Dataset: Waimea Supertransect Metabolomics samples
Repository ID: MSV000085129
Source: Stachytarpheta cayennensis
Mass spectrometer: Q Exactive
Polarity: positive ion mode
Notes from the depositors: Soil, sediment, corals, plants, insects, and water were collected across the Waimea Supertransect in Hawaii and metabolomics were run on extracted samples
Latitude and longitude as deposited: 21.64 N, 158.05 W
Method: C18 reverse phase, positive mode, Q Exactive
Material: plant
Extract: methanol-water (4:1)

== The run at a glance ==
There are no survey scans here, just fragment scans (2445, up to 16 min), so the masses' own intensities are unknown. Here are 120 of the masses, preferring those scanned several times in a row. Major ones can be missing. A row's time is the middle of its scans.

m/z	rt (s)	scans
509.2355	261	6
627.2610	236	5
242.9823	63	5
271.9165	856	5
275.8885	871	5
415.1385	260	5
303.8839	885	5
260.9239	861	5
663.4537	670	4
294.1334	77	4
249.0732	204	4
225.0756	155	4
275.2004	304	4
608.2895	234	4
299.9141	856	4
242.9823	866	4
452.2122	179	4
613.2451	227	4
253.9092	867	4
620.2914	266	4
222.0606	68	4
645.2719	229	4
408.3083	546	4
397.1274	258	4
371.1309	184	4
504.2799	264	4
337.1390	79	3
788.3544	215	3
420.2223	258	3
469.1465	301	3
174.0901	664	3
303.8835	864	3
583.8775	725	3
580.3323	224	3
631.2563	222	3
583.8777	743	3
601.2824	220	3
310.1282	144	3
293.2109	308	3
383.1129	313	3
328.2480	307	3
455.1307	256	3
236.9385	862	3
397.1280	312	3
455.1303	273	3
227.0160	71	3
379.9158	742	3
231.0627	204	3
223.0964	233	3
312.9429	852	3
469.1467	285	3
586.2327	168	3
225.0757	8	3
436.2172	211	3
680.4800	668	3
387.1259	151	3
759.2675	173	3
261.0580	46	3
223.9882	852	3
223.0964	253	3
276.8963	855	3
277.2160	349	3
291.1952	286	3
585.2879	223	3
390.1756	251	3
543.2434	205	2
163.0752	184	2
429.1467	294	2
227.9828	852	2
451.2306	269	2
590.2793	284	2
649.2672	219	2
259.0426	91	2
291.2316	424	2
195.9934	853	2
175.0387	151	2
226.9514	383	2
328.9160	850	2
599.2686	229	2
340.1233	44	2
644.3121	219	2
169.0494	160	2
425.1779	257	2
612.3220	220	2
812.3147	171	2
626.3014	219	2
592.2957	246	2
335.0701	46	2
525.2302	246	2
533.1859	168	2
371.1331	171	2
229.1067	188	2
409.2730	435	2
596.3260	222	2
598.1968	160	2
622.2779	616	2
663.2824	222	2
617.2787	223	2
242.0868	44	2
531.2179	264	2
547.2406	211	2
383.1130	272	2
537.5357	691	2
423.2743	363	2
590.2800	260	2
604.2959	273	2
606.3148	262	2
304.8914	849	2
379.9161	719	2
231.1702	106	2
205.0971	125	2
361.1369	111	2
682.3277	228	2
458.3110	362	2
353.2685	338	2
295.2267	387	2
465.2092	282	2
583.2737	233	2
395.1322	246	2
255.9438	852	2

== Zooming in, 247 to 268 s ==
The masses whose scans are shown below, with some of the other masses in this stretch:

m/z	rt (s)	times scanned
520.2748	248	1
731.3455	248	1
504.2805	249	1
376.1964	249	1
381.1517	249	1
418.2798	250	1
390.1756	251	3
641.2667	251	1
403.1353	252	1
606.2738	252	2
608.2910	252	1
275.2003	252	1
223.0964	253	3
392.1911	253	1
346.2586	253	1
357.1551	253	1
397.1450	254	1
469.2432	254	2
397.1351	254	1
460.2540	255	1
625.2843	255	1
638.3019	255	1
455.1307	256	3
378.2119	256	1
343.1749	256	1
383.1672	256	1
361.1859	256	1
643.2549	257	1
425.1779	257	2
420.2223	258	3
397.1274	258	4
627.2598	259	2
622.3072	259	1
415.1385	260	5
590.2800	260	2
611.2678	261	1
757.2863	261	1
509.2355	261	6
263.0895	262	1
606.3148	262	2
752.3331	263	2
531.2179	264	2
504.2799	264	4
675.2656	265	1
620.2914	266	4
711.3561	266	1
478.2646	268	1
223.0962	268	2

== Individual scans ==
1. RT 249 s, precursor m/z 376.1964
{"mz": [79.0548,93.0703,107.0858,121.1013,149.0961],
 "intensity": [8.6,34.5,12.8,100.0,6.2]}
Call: Likely formula C17H26O8 ([M+NH4]+, ion C17H30NO8+).
Peak assignments: m/z 149.0961 C10H13O+ | m/z 121.1013 C9H13+ | m/z 107.0858 C8H11+ | m/z 93.0703 C7H9+ | m/z 79.0548 C6H7+

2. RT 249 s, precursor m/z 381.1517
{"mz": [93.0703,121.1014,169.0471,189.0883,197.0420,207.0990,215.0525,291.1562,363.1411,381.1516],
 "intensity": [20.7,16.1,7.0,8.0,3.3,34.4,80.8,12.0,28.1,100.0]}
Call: Comes out with scan 1, and together they fit one molecule, C17H26O8, as [M+NH4]+ there and [M+Na]+ here. The ion is then C17H26NaO8+.
Peak assignments: m/z 381.1516 C17H26NaO8+ precursor | m/z 363.1411 C17H24NaO7+ | m/z 291.1562 C15H24NaO4+ | m/z 215.0525 C7H12NaO6+ | m/z 207.0990 C10H16NaO3+ | m/z 197.0420 C7H10NaO5+ | m/z 189.0883 C10H14NaO2+ | m/z 169.0471 C6H10NaO4+ | m/z 121.1014 C9H13+ | m/z 93.0703 C7H9+

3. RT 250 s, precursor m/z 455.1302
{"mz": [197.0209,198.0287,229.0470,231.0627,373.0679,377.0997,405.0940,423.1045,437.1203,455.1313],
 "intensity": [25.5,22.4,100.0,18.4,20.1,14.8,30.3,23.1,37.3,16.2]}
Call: Best ion formula, uncertain: C22H24NaO9+.
Peak assignments: m/z 455.1313 C22H24NaO9+ precursor | m/z 437.1203 C22H22NaO8+ | m/z 423.1045 C21H20NaO8+ | m/z 377.0997 C20H18NaO6+ | m/z 231.0627 C11H12NaO4+ | m/z 229.0470 C11H10NaO4+ | m/z 198.0287 C10H7NaO3+• | m/z 197.0209 C10H6NaO3+

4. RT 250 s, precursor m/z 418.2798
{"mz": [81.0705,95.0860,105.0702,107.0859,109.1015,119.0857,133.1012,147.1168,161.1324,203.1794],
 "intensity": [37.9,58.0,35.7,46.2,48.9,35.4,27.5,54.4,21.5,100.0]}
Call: Likely formula C21H36O7 ([M+NH4]+, ion C21H40NO7+). Class: Prenol lipids.
Peak assignments: m/z 203.1794 C15H23+ | m/z 161.1324 C12H17+ | m/z 147.1168 C11H15+ | m/z 133.1012 C10H13+ | m/z 119.0857 C9H11+ | m/z 109.1015 C8H13+ | m/z 107.0859 C8H11+ | m/z 105.0702 C8H9+ | m/z 95.0860 C7H11+ | m/z 81.0705 C6H9+

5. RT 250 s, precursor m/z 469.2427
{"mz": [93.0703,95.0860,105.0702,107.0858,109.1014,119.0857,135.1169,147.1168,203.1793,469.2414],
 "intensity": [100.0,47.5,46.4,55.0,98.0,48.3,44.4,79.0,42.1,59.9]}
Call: The ion is C24H37O9+.
Peak assignments: m/z 469.2414 C24H37O9+ precursor | m/z 203.1793 C15H23+ | m/z 147.1168 C11H15+ | m/z 135.1169 C10H15+ | m/z 119.0857 C9H11+ | m/z 109.1014 C8H13+ | m/z 107.0858 C8H11+ | m/z 105.0702 C8H9+ | m/z 95.0860 C7H11+ | m/z 93.0703 C7H9+

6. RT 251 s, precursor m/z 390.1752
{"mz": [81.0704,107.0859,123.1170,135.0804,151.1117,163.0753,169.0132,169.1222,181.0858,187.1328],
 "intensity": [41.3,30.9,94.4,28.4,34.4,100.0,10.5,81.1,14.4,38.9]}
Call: Likely formula C17H24O9 ([M+NH4]+, ion C17H28NO9+).
Peak assignments: m/z 187.1328 C10H19O3+ | m/z 181.0858 C10H13O3+ | m/z 169.1222 C10H17O2+ | m/z 169.0132 C7H5O5+ | m/z 163.0753 C10H11O2+ | m/z 151.1117 C10H15O+ | m/z 135.0804 C9H11O+ | m/z 123.1170 C9H15+ | m/z 107.0859 C8H11+ | m/z 81.0704 C6H9+

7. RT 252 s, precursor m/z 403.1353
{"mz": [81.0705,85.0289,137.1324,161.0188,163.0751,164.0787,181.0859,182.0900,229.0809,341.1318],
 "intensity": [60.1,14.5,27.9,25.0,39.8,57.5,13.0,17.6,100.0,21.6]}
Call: Elutes with scan 1, and the two masses fit one molecule, C17H26O8, as [M+NH4]+ there and [M+2Na-H]+ here. From this scan alone: Small ions: 137.1324 C10H17+, 85.0289 C4H5O2+, 81.0705 C6H9+.

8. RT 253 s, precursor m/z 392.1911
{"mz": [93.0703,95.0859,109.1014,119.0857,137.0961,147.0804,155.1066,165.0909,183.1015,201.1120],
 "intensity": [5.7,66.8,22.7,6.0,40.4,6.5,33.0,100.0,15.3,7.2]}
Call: Likely formula C17H26O9 ([M+NH4]+, ion C17H30NO9+).
Peak assignments: m/z 201.1120 C10H17O4+ | m/z 183.1015 C10H15O3+ | m/z 165.0909 C10H13O2+ | m/z 155.1066 C9H15O2+ | m/z 147.0804 C10H11O+ | m/z 137.0961 C9H13O+ | m/z 119.0857 C9H11+ | m/z 109.1014 C8H13+ | m/z 95.0859 C7H11+ | m/z 93.0703 C7H9+

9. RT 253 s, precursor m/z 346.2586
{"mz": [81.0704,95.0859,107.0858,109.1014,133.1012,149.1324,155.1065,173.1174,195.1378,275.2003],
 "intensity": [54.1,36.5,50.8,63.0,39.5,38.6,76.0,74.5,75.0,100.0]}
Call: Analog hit: FA 18:1;O3 | [M+NH4]+ | delta -2.0157 | -H2. That gives C18H32O5 ([M+NH4]+). The link is tentative.
Peak assignments: m/z 275.2003 C18H27O2+ | m/z 173.1174 C9H17O3+ | m/z 155.1065 C9H15O2+ | m/z 149.1324 C11H17+ | m/z 133.1012 C10H13+ | m/z 109.1014 C8H13+ | m/z 107.0858 C8H11+

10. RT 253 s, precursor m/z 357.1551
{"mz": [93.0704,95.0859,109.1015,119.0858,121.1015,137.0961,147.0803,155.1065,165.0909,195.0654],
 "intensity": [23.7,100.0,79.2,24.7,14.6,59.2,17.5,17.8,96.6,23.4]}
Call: Comes out with scan 8, and together they fit one molecule, C17H26O9, as [M+NH4]+ there and [M+H-H2O]+ here. So this ion is probably C17H25O8+.
Peak assignments: m/z 195.0654 C10H11O4+ | m/z 165.0909 C10H13O2+ | m/z 155.1065 C9H15O2+ | m/z 147.0803 C10H11O+ | m/z 137.0961 C9H13O+ | m/z 121.1015 C9H13+ | m/z 119.0858 C9H11+ | m/z 109.1015 C8H13+ | m/z 95.0859 C7H11+ | m/z 93.0704 C7H9+

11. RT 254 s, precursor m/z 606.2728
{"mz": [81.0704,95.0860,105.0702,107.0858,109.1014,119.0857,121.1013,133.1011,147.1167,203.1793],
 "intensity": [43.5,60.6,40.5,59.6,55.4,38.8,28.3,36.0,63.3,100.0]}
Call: Likely formula C27H40O14 ([M+NH4]+, ion C27H44NO14+).
Peak assignments: m/z 203.1793 C15H23+ | m/z 147.1167 C11H15+ | m/z 133.1011 C10H13+ | m/z 121.1013 C9H13+ | m/z 119.0857 C9H11+ | m/z 109.1014 C8H13+ | m/z 107.0858 C8H11+ | m/z 105.0702 C8H9+ | m/z 95.0860 C7H11+ | m/z 81.0704 C6H9+

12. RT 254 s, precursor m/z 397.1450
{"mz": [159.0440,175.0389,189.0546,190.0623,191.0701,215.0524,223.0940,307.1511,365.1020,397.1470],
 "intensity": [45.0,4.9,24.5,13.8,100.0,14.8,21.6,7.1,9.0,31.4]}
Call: Appears at about the same time as scan 8, and the two masses fit one molecule, C17H26O9, as [M+NH4]+ there and [M+Na]+ here. So this ion is probably C17H26NaO9+.
Peak assignments: m/z 397.1470 C17H26NaO9+ precursor | m/z 307.1511 C15H24NaO5+ | m/z 223.0940 C10H16NaO4+ | m/z 215.0524 C7H12NaO6+ | m/z 191.0701 C11H11O3+ | m/z 190.0623 C11H10O3+• | m/z 189.0546 C11H9O3+ | m/z 175.0389 C10H7O3+ | m/z 159.0440 C10H7O2+

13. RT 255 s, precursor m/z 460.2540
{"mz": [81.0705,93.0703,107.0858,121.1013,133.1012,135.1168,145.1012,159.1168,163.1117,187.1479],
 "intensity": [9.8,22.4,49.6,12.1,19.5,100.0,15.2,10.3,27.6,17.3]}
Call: Best ion formula, uncertain: C22H38NO9+. Another ion of the same compound would help confirm this.
Peak assignments: m/z 187.1479 C14H19+ | m/z 163.1117 C11H15O+ | m/z 159.1168 C12H15+ | m/z 145.1012 C11H13+ | m/z 135.1168 C10H15+ | m/z 133.1012 C10H13+ | m/z 121.1013 C9H13+ | m/z 107.0858 C8H11+ | m/z 93.0703 C7H9+ | m/z 81.0705 C6H9+

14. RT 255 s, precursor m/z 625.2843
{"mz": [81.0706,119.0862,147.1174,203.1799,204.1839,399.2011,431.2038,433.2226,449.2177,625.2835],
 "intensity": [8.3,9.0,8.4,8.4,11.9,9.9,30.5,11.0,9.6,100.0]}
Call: Small ions: 147.1174 C11H15+, 119.0862 C9H11+.

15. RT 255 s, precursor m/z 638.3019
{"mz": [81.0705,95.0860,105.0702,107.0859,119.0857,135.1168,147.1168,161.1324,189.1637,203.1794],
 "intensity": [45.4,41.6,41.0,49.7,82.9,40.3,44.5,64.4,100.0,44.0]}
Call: Likely formula C28H44O15 ([M+NH4]+, ion C28H48NO15+).
Peak assignments: m/z 203.1794 C15H23+ | m/z 189.1637 C14H21+ | m/z 161.1324 C12H17+ | m/z 147.1168 C11H15+ | m/z 135.1168 C10H15+ | m/z 119.0857 C9H11+ | m/z 107.0859 C8H11+ | m/z 105.0702 C8H9+ | m/z 95.0860 C7H11+ | m/z 81.0705 C6H9+

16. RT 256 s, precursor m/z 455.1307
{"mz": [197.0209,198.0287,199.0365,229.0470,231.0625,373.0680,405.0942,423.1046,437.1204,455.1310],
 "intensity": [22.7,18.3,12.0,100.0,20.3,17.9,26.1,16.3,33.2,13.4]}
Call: Best ion formula, uncertain: C22H24NaO9+.
Peak assignments: m/z 455.1310 C22H24NaO9+ precursor | m/z 437.1204 C22H22NaO8+ | m/z 423.1046 C21H20NaO8+ | m/z 231.0625 C11H12NaO4+ | m/z 229.0470 C11H10NaO4+ | m/z 199.0365 C10H8NaO3+ | m/z 198.0287 C10H7NaO3+• | m/z 197.0209 C10H6NaO3+

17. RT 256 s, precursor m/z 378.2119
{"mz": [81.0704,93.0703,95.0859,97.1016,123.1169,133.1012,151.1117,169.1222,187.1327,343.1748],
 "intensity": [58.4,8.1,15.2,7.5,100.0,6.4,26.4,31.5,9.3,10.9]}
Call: Likely formula C17H28O8 ([M+NH4]+, ion C17H32NO8+).
Peak assignments: m/z 343.1748 C17H27O7+ | m/z 187.1327 C10H19O3+ | m/z 169.1222 C10H17O2+ | m/z 151.1117 C10H15O+ | m/z 133.1012 C10H13+ | m/z 123.1169 C9H15+ | m/z 97.1016 C7H13+ | m/z 95.0859 C7H11+ | m/z 93.0703 C7H9+ | m/z 81.0704 C6H9+

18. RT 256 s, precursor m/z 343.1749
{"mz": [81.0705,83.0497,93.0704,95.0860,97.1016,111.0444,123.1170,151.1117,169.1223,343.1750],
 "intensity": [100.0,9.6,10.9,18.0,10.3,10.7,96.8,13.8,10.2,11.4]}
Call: Elutes with scan 17, and together they fit one molecule, C17H28O8, as [M+NH4]+ there and [M+H-H2O]+ here. So this ion is probably C17H27O7+.
Peak assignments: m/z 343.1750 C17H27O7+ precursor | m/z 169.1223 C10H17O2+ | m/z 151.1117 C10H15O+ | m/z 123.1170 C9H15+ | m/z 111.0444 C6H7O2+ | m/z 97.1016 C7H13+ | m/z 95.0860 C7H11+ | m/z 93.0704 C7H9+ | m/z 83.0497 C5H7O+ | m/z 81.0705 C6H9+

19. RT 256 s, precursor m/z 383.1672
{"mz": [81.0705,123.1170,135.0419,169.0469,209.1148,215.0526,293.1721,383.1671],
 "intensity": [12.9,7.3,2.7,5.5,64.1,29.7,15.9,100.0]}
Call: Elutes with scan 17, and the two masses fit one molecule, C17H28O8, as [M+NH4]+ there and [M+Na]+ here. The ion is then C17H28NaO8+.
Peak assignments: m/z 383.1671 C17H28NaO8+ precursor | m/z 293.1721 C15H26NaO4+ | m/z 215.0526 C7H12NaO6+ | m/z 209.1148 C10H18NaO3+ | m/z 169.0469 C6H10NaO4+ | m/z 135.0419 C6H8NaO2+ | m/z 123.1170 C9H15+ | m/z 81.0705 C6H9+

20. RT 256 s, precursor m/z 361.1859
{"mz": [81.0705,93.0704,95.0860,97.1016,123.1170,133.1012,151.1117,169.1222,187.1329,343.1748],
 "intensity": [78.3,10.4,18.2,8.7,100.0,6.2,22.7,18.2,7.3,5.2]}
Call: Comes out with scan 17, and the two masses fit one molecule, C17H28O8, as [M+NH4]+ there and [M+H]+ here. The ion is then C17H29O8+.
Peak assignments: m/z 343.1748 C17H27O7+ | m/z 187.1329 C10H19O3+ | m/z 169.1222 C10H17O2+ | m/z 151.1117 C10H15O+ | m/z 133.1012 C10H13+ | m/z 123.1170 C9H15+ | m/z 97.1016 C7H13+ | m/z 95.0860 C7H11+ | m/z 93.0704 C7H9+ | m/z 81.0705 C6H9+

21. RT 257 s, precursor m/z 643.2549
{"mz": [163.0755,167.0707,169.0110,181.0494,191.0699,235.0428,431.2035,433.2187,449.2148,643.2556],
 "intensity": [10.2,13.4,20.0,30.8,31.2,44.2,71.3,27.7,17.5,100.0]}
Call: Comes out with scan 15, and together they fit one molecule, C28H44O15, as [M+NH4]+ there and [M+Na]+ here. The ion is then C28H44NaO15+.
Peak assignments: m/z 643.2556 C28H44NaO15+ precursor | m/z 449.2148 C22H34NaO8+ | m/z 433.2187 C22H34NaO7+ | m/z 431.2035 C22H32NaO7+ | m/z 235.0428 C6H12NaO8+ | m/z 191.0699 C11H11O3+ | m/z 181.0494 C9H9O4+ | m/z 169.0110 C5H6NaO5+ | m/z 167.0707 C9H11O3+ | m/z 163.0755 C10H11O2+

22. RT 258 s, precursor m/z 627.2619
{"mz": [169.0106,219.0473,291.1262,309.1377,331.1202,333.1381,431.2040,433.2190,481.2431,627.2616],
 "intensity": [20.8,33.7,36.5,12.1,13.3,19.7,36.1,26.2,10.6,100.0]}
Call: Best ion formula, uncertain: C28H44NaO14+. A better scan would help confirm this.
Peak assignments: m/z 627.2616 C28H44NaO14+ precursor | m/z 481.2431 C25H37O9+ | m/z 433.2190 C22H34NaO7+ | m/z 431.2040 C22H32NaO7+ | m/z 219.0473 C6H12NaO7+ | m/z 169.0106 C5H6NaO5+

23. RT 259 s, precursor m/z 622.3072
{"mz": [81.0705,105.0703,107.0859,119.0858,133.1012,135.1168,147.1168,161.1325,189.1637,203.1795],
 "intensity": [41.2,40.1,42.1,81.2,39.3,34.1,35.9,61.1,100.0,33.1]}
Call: Best ion formula, uncertain: C28H48NO14+.
Peak assignments: m/z 203.1795 C15H23+ | m/z 189.1637 C14H21+ | m/z 161.1325 C12H17+ | m/z 147.1168 C11H15+ | m/z 135.1168 C10H15+ | m/z 133.1012 C10H13+ | m/z 119.0858 C9H11+ | m/z 107.0859 C8H11+ | m/z 105.0703 C8H9+ | m/z 81.0705 C6H9+

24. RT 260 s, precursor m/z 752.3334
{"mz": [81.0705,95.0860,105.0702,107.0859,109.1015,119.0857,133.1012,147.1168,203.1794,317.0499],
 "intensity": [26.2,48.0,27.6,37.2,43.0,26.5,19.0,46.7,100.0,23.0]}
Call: Likely formula C33H50O18 ([M+NH4]+, ion C33H54NO18+). Class: Prenol lipids.
Peak assignments: m/z 317.0499 C12H13O10+ | m/z 203.1794 C15H23+ | m/z 147.1168 C11H15+ | m/z 133.1012 C10H13+ | m/z 119.0857 C9H11+ | m/z 109.1015 C8H13+ | m/z 107.0859 C8H11+ | m/z 105.0702 C8H9+ | m/z 95.0860 C7H11+ | m/z 81.0705 C6H9+

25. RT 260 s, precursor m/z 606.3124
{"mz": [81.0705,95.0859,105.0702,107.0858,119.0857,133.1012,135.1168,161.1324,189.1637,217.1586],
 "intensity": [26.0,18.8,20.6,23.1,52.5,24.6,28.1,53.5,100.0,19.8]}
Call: Best ion formula, uncertain: C28H48NO13+.
Peak assignments: m/z 217.1586 C15H21O+ | m/z 189.1637 C14H21+ | m/z 161.1324 C12H17+ | m/z 135.1168 C10H15+ | m/z 133.1012 C10H13+ | m/z 119.0857 C9H11+ | m/z 107.0858 C8H11+ | m/z 105.0702 C8H9+ | m/z 95.0859 C7H11+ | m/z 81.0705 C6H9+

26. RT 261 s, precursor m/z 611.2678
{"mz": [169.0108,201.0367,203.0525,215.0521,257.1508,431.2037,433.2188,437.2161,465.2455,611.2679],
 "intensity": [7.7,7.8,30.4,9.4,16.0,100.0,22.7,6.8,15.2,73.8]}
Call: Best ion formula, uncertain: C28H44NaO13+.
Peak assignments: m/z 611.2679 C28H44NaO13+ precursor | m/z 465.2455 C23H38NaO8+ | m/z 433.2188 C22H34NaO7+ | m/z 431.2037 C22H32NaO7+ | m/z 257.1508 C15H22NaO2+ | m/z 215.0521 C7H12NaO6+ | m/z 203.0525 C6H12NaO6+ | m/z 201.0367 C6H10NaO6+ | m/z 169.0108 C5H6NaO5+

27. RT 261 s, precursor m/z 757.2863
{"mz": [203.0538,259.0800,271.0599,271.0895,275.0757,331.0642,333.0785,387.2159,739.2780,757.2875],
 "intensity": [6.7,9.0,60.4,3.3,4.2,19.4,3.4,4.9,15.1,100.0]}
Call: Comes out with scan 24, and the two masses fit one molecule, C33H50O18, as [M+NH4]+ there and [M+Na]+ here. The ion is then C33H50NaO18+.
Peak assignments: m/z 757.2875 C33H50NaO18+ precursor | m/z 739.2780 C33H48NaO17+ | m/z 333.0785 C11H18NaO10+ | m/z 331.0642 C11H16NaO10+ | m/z 275.0757 C11H15O8+ | m/z 271.0599 C15H11O5+ | m/z 259.0800 C9H16NaO7+

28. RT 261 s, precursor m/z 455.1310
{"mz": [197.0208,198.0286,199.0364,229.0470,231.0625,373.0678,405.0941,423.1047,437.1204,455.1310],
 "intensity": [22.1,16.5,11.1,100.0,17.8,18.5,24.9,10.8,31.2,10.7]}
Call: Best ion formula, uncertain: C22H24NaO9+.
Peak assignments: m/z 455.1310 C22H24NaO9+ precursor | m/z 437.1204 C22H22NaO8+ | m/z 423.1047 C21H20NaO8+ | m/z 231.0625 C11H12NaO4+ | m/z 229.0470 C11H10NaO4+ | m/z 199.0364 C10H8NaO3+ | m/z 198.0286 C10H7NaO3+• | m/z 197.0208 C10H6NaO3+

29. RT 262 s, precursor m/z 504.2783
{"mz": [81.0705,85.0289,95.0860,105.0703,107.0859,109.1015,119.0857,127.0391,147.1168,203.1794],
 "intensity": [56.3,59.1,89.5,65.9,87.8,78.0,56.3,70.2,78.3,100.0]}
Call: Likely formula C24H38O10 ([M+NH4]+, ion C24H42NO10+). A better scan would help confirm this.
Peak assignments: m/z 203.1794 C15H23+ | m/z 147.1168 C11H15+ | m/z 127.0391 C6H7O3+ | m/z 119.0857 C9H11+ | m/z 109.1015 C8H13+ | m/z 107.0859 C8H11+ | m/z 105.0703 C8H9+ | m/z 95.0860 C7H11+ | m/z 85.0289 C4H5O2+ | m/z 81.0705 C6H9+

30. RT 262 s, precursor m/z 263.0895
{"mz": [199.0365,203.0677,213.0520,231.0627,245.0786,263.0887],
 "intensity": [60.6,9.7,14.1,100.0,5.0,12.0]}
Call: Best ion formula, uncertain: C12H16NaO5+. Another ion of the same compound would help confirm this.
Peak assignments: m/z 263.0887 C12H16NaO5+ precursor | m/z 245.0786 C12H14NaO4+ | m/z 231.0627 C11H12NaO4+ | m/z 203.0677 C10H12NaO3+

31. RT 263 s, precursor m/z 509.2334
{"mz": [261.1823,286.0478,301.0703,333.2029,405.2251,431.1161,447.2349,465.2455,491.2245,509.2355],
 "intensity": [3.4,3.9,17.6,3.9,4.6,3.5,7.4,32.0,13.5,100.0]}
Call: Appears at about the same time as scan 29, and the two masses fit one molecule, C24H38O10, as [M+NH4]+ there and [M+Na]+ here. That would make the ion C24H38NaO10+.
Peak assignments: m/z 509.2355 C24H38NaO10+ precursor | m/z 491.2245 C24H36NaO9+ | m/z 465.2455 C23H38NaO8+ | m/z 447.2349 C23H36NaO7+ | m/z 405.2251 C21H34NaO6+ | m/z 333.2029 C18H30NaO4+ | m/z 261.1823 C15H26NaO2+

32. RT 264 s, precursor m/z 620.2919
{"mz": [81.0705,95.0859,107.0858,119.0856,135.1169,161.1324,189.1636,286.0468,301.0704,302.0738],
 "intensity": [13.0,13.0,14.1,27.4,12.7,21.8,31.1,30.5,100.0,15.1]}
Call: Likely formula C28H42O14 ([M+NH4]+, ion C28H46NO14+). A better scan would help confirm this.
Peak assignments: m/z 301.0704 C16H13O6+ | m/z 286.0468 C15H10O6+• | m/z 189.1636 C14H21+ | m/z 161.1324 C12H17+ | m/z 135.1169 C10H15+ | m/z 119.0856 C9H11+ | m/z 107.0858 C8H11+ | m/z 95.0859 C7H11+ | m/z 81.0705 C6H9+

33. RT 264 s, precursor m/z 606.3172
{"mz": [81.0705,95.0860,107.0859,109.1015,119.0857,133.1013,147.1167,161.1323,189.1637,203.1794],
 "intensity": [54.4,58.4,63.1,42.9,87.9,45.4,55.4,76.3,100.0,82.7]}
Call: Small ions: 161.1323 C12H17+, 147.1167 C11H15+, 133.1013 C10H13+, 119.0857 C9H11+, 109.1015 C8H13+, 107.0859 C8H11+, 95.0860 C7H11+, 81.0705 C6H9+. Formula candidates: C34H44N3O7+ 0.20.

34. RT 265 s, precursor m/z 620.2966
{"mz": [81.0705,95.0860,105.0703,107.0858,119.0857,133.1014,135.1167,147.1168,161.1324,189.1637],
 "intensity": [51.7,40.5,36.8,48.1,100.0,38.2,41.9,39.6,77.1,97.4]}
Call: Small ions: 161.1324 C12H17+, 147.1168 C11H15+, 135.1167 C10H15+, 133.1014 C10H13+, 119.0857 C9H11+, 107.0858 C8H11+, 105.0703 C8H9+, 95.0860 C7H11+, 81.0705 C6H9+. Formula candidates: C34H42N3O8+ 0.17.

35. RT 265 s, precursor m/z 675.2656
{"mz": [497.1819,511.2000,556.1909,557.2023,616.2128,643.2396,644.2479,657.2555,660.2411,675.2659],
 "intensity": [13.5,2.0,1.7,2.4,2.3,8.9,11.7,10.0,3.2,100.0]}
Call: Best ion formula, uncertain: C35H39N4O10+. Class: Tetrapyrroles and derivatives. A better scan would help confirm this.
Peak assignments: m/z 675.2659 C35H39N4O10+ precursor | m/z 660.2411 C34H36N4O10+• | m/z 657.2555 C35H37N4O9+ | m/z 644.2479 C34H36N4O9+• | m/z 643.2396 C34H35N4O9+ | m/z 557.2023 C30H29N4O7+ | m/z 511.2000 C31H29NO6+•

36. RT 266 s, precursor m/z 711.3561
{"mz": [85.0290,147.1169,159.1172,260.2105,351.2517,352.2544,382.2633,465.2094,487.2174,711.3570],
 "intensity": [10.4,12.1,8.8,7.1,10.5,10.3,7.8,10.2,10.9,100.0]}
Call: Best ion formula, uncertain: C34H56NaO14+. Another ion of the same compound would help confirm this.
Peak assignments: m/z 711.3570 C34H56NaO14+ precursor | m/z 487.2174 C23H35O11+ | m/z 465.2094 C22H34NaO9+ | m/z 351.2517 C19H36NaO4+ | m/z 159.1172 C12H15+ | m/z 147.1169 C11H15+ | m/z 85.0290 C4H5O2+

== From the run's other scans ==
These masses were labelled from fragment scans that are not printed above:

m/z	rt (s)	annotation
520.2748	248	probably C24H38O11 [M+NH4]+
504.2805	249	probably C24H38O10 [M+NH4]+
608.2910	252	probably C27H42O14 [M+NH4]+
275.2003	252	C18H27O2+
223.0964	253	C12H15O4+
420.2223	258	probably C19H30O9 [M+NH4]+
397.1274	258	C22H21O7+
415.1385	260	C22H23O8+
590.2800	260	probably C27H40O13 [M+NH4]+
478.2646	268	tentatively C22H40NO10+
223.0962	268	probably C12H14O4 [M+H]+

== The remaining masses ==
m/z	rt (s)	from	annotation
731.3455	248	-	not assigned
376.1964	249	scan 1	probably C17H26O8 [M+NH4]+
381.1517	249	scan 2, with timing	probably [M+Na]+ of the molecule that gives 376.1964 (C17H26O8)
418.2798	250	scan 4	probably C21H36O7 [M+NH4]+
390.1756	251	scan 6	probably C17H24O9 [M+NH4]+
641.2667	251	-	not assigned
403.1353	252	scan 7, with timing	probably [M+2Na-H]+ of the molecule that gives 376.1964 (C17H26O8)
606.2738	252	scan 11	probably C27H40O14 [M+NH4]+
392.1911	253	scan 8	probably C17H26O9 [M+NH4]+
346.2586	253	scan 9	probably C18H32O5 [M+NH4]+
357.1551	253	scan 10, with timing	probably [M+H-H2O]+ of the molecule that gives 392.1911 (C17H26O9)
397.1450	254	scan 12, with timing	probably [M+Na]+ of the molecule that gives 392.1911 (C17H26O9)
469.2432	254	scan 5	C24H37O9+
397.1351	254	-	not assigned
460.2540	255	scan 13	tentatively C22H38NO9+
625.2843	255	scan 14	not assigned
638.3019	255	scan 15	probably C28H44O15 [M+NH4]+
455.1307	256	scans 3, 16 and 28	tentatively C22H24NaO9+
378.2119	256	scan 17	probably C17H28O8 [M+NH4]+
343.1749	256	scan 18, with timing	probably [M+H-H2O]+ of the molecule that gives 378.2119 (C17H28O8)
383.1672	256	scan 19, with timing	probably [M+Na]+ of the molecule that gives 378.2119 (C17H28O8)
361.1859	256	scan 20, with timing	probably [M+H]+ of the molecule that gives 378.2119 (C17H28O8)
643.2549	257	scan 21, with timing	probably [M+Na]+ of the molecule that gives 638.3019 (C28H44O15)
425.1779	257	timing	probably [M+Na]+ of the molecule that gives 420.2223 (C19H30O9)
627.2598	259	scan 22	tentatively C28H44NaO14+
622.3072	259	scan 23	tentatively C28H48NO14+
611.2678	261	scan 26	tentatively C28H44NaO13+
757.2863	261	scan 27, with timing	probably [M+Na]+ of the molecule that gives 752.3331 (C33H50O18)
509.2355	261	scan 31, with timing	probably [M+Na]+ of the molecule that gives 504.2799 (C24H38O10)
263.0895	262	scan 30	tentatively C12H16NaO5+
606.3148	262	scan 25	tentatively C28H48NO13+
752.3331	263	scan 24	probably C33H50O18 [M+NH4]+
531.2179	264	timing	probably [M+2Na-H]+ of the molecule that gives 504.2799 (C24H38O10)
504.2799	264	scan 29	probably C24H38O10 [M+NH4]+
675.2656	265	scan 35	tentatively C35H39N4O10+
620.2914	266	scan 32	probably C28H42O14 [M+NH4]+
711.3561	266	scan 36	tentatively C34H56NaO14+

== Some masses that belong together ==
- At 249 s, 3 masses probably come from one molecule, C17H26O8: 376.1964 [M+NH4]+, 381.1517 [M+Na]+ and 403.1353 [M+2Na-H]+.
- At 253 s, 3 masses probably come from one molecule, C17H26O9: 392.1911 [M+NH4]+, 397.1450 [M+Na]+ and 357.1551 [M+H-H2O]+.
- At 255 s, 2 masses probably come from one molecule, C28H44O15: 638.3019 [M+NH4]+ and 643.2549 [M+Na]+.
- At 256 s, 4 masses probably come from one molecule, C17H28O8: 378.2119 [M+NH4]+, 361.1859 [M+H]+, 383.1672 [M+Na]+ and 343.1749 [M+H-H2O]+.
- At 258 s, 2 masses probably come from one molecule, C19H30O9: 420.2223 [M+NH4]+ and 425.1779 [M+Na]+.
- At 263 s, 2 masses probably come from one molecule, C33H50O18: 752.3331 [M+NH4]+ and 757.2863 [M+Na]+.
- At 264 s, 3 masses probably come from one molecule, C24H38O10: 504.2799 [M+NH4]+, 509.2355 [M+Na]+ and 531.2179 [M+2Na-H]+.